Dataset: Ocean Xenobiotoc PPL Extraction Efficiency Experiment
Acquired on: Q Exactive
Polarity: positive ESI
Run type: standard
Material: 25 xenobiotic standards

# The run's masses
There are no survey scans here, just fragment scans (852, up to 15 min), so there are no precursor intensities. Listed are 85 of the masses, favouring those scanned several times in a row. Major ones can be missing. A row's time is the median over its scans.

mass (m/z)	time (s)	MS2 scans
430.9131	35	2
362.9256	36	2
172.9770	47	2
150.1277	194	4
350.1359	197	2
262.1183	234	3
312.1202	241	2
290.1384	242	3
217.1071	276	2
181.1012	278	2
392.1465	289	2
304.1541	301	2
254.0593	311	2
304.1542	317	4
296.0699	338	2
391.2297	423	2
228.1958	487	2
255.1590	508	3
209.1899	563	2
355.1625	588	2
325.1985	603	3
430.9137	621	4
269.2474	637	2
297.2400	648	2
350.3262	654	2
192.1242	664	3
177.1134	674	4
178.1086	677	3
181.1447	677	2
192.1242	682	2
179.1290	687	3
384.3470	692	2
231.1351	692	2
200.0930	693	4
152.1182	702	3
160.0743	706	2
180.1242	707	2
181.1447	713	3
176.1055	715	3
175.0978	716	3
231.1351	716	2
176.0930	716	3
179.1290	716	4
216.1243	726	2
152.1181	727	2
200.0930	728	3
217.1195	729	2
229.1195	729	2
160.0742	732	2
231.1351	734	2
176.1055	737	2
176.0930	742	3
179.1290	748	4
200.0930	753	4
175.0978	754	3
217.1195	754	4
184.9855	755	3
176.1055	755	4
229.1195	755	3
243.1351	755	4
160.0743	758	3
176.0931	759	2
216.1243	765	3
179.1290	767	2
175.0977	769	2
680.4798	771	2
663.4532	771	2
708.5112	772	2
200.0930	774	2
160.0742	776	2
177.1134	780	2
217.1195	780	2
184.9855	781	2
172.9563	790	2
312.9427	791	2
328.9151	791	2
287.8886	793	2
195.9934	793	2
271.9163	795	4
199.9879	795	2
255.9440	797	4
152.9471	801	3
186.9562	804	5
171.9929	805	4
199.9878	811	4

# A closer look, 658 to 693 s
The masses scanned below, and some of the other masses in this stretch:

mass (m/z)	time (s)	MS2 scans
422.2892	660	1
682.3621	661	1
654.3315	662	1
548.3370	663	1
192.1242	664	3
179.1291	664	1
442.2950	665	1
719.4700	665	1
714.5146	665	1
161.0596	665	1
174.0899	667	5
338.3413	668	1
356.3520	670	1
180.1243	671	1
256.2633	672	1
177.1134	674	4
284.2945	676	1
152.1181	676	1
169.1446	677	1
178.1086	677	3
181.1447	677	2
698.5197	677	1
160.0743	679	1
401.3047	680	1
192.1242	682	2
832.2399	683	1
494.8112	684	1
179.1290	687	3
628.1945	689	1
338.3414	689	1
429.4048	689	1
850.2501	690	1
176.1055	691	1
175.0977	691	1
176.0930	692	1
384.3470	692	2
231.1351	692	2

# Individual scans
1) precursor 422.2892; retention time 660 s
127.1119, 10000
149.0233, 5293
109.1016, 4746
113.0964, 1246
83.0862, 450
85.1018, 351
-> Best ion formula, uncertain: C24H40NO5+.
Assigned peaks:
  m/z 149.0233 C8H5O3+
  m/z 127.1119 C8H15O+
  m/z 113.0964 C7H13O+
  m/z 109.1016 C8H13+
  m/z 83.0862 C6H11+

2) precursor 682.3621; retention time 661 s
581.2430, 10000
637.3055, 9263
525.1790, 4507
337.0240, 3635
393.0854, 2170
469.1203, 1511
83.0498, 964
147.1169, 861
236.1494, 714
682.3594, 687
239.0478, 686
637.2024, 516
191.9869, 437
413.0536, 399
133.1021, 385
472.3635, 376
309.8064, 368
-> Candidate ion formulas, none certain: C35H56NO10S+, score 0.18. Losses from the precursor: C2H7N to 637.3055. By mass alone: 147.1169 C11H15+, 83.0498 C5H7O+.

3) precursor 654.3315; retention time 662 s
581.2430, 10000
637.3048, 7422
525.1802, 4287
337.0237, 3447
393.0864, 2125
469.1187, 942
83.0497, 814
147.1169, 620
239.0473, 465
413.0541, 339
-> Tentatively CC(C)(C)c1ccc(OP2(=O)OCC3(CO2)COP(=O)(Oc2ccc(C(C)(C)C)cc2C(C)(C)C)OC3)c(C(C)(C)C)c1 (C33H50O8P2, [M+NH4]+). Likely class: Organic phosphoric acids and derivatives.
Assigned peaks:
  m/z 581.2430 C29H43O8P2+ loss of C4H11N
  m/z 525.1802 C25H35O8P2+
  m/z 469.1187 C21H27O8P2+
  m/z 393.0864 C15H23O8P2+
  m/z 337.0237 C11H15O8P2+
  m/z 239.0473 C11H12O4P+
  m/z 147.1169 C11H15+
  m/z 83.0497 C5H7O+
Structure candidates for C33H50O8P2 [M+NH4]+, most likely first:
  0.66 CC(C)(C)c1ccc(OP2(=O)OCC3(CO2)COP(=O)(Oc2ccc(C(C)(C)C)cc2C(C)(C)C)OC3)c(C(C)(C)C)c1
  0.34 none of these

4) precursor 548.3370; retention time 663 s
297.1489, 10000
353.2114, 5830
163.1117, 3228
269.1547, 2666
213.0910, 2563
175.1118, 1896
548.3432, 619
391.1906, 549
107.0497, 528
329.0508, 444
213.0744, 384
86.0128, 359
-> Candidate ion formulas, none certain: C34H46NO5+, score 0.84. If C34H46NO5+: assigned ions: 391.1906 C25H27O4+, 353.2114 C23H29O3+, 297.1489 C19H21O3+, 269.1547 C18H21O2+, 213.0910 C14H13O2+, 175.1118 C12H15O+, 163.1117 C11H15O+, 107.0497 C7H7O+.

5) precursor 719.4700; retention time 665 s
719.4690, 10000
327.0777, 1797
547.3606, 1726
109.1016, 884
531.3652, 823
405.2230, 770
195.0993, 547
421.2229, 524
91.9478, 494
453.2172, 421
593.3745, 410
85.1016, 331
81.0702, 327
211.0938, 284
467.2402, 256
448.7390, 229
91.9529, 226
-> Ion formula C39H68NaO10+; adduct and structure open. This ion alone may not settle the call.
Assigned peaks:
  m/z 719.4690 C39H68NaO10+ precursor
  m/z 547.3606 C30H52NaO7+
  m/z 531.3652 C30H52NaO6+
  m/z 421.2229 C23H33O7+
  m/z 211.0938 C9H16NaO4+
  m/z 195.0993 C9H16NaO3+
  m/z 109.1016 C8H13+
  m/z 85.1016 C6H13+
  m/z 81.0702 C6H9+

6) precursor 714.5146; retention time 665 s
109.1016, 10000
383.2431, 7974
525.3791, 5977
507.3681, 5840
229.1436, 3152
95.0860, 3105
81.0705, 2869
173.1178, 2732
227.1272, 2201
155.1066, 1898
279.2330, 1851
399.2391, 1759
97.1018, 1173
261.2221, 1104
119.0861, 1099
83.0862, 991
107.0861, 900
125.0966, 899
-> Best ion formula, uncertain: C39H72NO10+.
Assigned peaks:
  m/z 525.3791 C30H53O7+
  m/z 507.3681 C30H51O6+
  m/z 399.2391 C21H35O7+
  m/z 383.2431 C21H35O6+
  m/z 279.2330 C18H31O2+
  m/z 261.2221 C18H29O+
  m/z 229.1436 C12H21O4+
  m/z 173.1178 C9H17O3+
  m/z 155.1066 C9H15O2+
  m/z 125.0966 C8H13O+
  m/z 119.0861 C9H11+
  m/z 109.1016 C8H13+
  m/z 107.0861 C8H11+
  m/z 97.1018 C7H13+
  m/z 95.0860 C7H11+
  m/z 83.0862 C6H11+
  m/z 81.0705 C6H9+

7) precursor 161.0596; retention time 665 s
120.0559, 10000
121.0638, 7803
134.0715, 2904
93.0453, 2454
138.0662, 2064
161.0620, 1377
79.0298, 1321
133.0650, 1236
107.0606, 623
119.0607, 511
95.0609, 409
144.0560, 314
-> Ion formula C10H9O2+; adduct and structure open.

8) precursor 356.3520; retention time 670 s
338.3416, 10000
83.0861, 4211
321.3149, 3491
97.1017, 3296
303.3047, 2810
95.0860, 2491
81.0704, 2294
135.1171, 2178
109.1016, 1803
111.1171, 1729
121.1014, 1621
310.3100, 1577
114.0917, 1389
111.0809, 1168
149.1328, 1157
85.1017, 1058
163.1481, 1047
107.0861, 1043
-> C22H46NO2+; most likely C22H45NO2 as [M+H]+. No structure assigned. Likely class: Fatty Acyls.
Assigned peaks:
  m/z 338.3416 C22H44NO+ loss of H2O
  m/z 303.3047 C22H39+ loss of 2 H2O + NH3
  m/z 163.1481 C12H19+
  m/z 149.1328 C11H17+
  m/z 135.1171 C10H15+
  m/z 121.1014 C9H13+
  m/z 114.0917 C6H12NO+
  m/z 111.1171 C8H15+
  m/z 111.0809 C7H11O+
  m/z 109.1016 C8H13+
  m/z 107.0861 C8H11+
  m/z 97.1017 C7H13+
  m/z 95.0860 C7H11+
  m/z 85.1017 C6H13+
  m/z 83.0861 C6H11+
  m/z 81.0704 C6H9+

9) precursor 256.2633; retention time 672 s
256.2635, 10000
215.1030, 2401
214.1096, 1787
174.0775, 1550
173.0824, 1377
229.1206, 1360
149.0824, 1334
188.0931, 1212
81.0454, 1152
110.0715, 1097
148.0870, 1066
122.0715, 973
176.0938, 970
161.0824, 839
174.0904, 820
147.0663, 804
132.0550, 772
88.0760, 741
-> By mass alone: 88.0760 C4H10NO+.

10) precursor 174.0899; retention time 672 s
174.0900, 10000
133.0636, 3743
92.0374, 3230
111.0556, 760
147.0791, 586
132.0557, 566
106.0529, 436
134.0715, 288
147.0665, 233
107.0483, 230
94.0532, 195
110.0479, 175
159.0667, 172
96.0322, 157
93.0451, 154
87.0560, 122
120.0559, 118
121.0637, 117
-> Losses from the precursor: HCN to 147.0791. By mass alone: 147.0665 C7H7N4+, 134.0715 C7H8N3+, 132.0557 C7H6N3+.

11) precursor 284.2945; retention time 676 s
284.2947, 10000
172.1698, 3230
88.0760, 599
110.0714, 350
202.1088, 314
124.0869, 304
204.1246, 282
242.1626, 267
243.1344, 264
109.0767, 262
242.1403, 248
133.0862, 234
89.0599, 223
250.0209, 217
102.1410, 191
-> Best ion formula, uncertain: C18H38NO+. Possibly formed in the source.
Assigned peaks:
  m/z 284.2947 C18H38NO+ precursor
  m/z 172.1698 C10H22NO+
  m/z 88.0760 C4H10NO+

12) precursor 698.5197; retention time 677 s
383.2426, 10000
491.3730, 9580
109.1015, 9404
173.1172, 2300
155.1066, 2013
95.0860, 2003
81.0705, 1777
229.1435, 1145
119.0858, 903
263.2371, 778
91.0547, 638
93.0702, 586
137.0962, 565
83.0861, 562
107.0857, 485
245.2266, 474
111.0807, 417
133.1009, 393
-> Best ion formula, uncertain: C39H72NO9+.
Assigned peaks:
  m/z 491.3730 C30H51O5+
  m/z 383.2426 C21H35O6+
  m/z 263.2371 C18H31O+
  m/z 245.2266 C18H29+
  m/z 229.1435 C12H21O4+
  m/z 173.1172 C9H17O3+
  m/z 155.1066 C9H15O2+
  m/z 137.0962 C9H13O+
  m/z 119.0858 C9H11+
  m/z 111.0807 C7H11O+
  m/z 109.1015 C8H13+
  m/z 107.0857 C8H11+
  m/z 95.0860 C7H11+
  m/z 93.0702 C7H9+
  m/z 91.0547 C7H7+
  m/z 83.0861 C6H11+
  m/z 81.0705 C6H9+

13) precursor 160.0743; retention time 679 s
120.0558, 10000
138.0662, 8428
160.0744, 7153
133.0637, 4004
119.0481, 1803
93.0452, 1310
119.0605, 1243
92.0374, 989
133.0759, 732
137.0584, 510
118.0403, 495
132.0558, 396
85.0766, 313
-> Losses from the precursor: HCN to 133.0637. By mass alone: 120.0558 C6H6N3+, 119.0605 C7H7N2+, 93.0452 C5H5N2+.

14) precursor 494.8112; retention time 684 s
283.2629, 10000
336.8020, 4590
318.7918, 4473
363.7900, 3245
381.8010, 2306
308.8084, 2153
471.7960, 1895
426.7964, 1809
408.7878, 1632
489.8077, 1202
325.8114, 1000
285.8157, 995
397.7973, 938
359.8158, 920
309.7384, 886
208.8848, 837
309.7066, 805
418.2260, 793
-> Likely inorganic or metal-containing ion.

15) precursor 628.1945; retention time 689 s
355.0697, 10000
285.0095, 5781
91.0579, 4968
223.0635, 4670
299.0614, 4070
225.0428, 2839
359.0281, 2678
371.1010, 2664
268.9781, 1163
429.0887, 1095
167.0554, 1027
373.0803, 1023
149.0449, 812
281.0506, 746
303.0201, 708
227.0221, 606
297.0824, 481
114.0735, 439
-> Likely siloxane background ion.

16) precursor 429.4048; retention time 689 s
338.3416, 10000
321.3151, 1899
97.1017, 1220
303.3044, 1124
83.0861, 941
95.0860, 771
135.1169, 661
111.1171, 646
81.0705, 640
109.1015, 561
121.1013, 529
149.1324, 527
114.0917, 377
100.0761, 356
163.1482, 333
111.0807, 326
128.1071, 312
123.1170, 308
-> Best ion formula, uncertain: C25H53N2O3+.
Assigned peaks:
  m/z 338.3416 C22H44NO+ loss of C3H9NO2
  m/z 321.3151 C22H41O+
  m/z 303.3044 C22H39+
  m/z 149.1324 C11H17+
  m/z 135.1169 C10H15+
  m/z 121.1013 C9H13+
  m/z 111.1171 C8H15+
  m/z 109.1015 C8H13+
  m/z 97.1017 C7H13+
  m/z 95.0860 C7H11+
  m/z 83.0861 C6H11+
  m/z 81.0705 C6H9+

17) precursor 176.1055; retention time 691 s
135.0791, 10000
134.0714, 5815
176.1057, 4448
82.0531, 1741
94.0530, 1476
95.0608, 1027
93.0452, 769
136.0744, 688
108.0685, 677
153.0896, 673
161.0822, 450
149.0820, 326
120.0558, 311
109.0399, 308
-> By mass alone: 134.0714 C7H8N3+.

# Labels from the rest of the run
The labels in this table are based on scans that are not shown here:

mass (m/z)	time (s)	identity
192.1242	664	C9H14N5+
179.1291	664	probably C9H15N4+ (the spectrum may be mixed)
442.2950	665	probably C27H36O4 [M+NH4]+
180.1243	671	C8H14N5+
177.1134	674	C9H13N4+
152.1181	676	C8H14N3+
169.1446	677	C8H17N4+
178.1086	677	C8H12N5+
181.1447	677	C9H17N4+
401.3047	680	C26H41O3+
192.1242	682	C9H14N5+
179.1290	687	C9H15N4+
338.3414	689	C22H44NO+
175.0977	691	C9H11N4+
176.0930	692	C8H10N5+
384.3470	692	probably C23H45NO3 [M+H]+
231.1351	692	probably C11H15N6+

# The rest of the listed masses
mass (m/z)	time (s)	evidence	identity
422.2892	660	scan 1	tentatively C24H40NO5+
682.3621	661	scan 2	unlabelled
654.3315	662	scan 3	tentatively CC(C)(C)c1ccc(OP2(=O)OCC3(CO2)COP(=O)(Oc2ccc(C(C)(C)C)cc2C(C)(C)C)OC3)c(C(C)(C)C)c1, C33H50O8P2 [M+NH4]+, usually a lab contaminant
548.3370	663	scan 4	unlabelled
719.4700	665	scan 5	probably C39H68NaO10+
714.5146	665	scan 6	tentatively C39H72NO10+
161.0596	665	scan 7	probably C10H9O2+
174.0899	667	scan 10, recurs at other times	unlabelled (perhaps background, or a peak's tail)
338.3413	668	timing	probably [M+H-H2O]+ of the molecule that gives 356.3520 (C22H45NO2)
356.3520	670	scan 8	probably C22H45NO2 [M+H]+
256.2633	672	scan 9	unlabelled
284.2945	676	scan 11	tentatively C18H38NO+
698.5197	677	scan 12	tentatively C39H72NO9+
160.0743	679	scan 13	unlabelled
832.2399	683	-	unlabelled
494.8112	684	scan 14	probably an inorganic or metal-containing ion
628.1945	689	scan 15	probably a siloxane background ion
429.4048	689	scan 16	tentatively C25H53N2O3+
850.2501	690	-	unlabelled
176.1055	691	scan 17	unlabelled

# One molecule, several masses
- At 670 s, 2 masses probably come from one molecule, C22H45NO2: 356.3520 [M+H]+ and 338.3413 [M+H-H2O]+.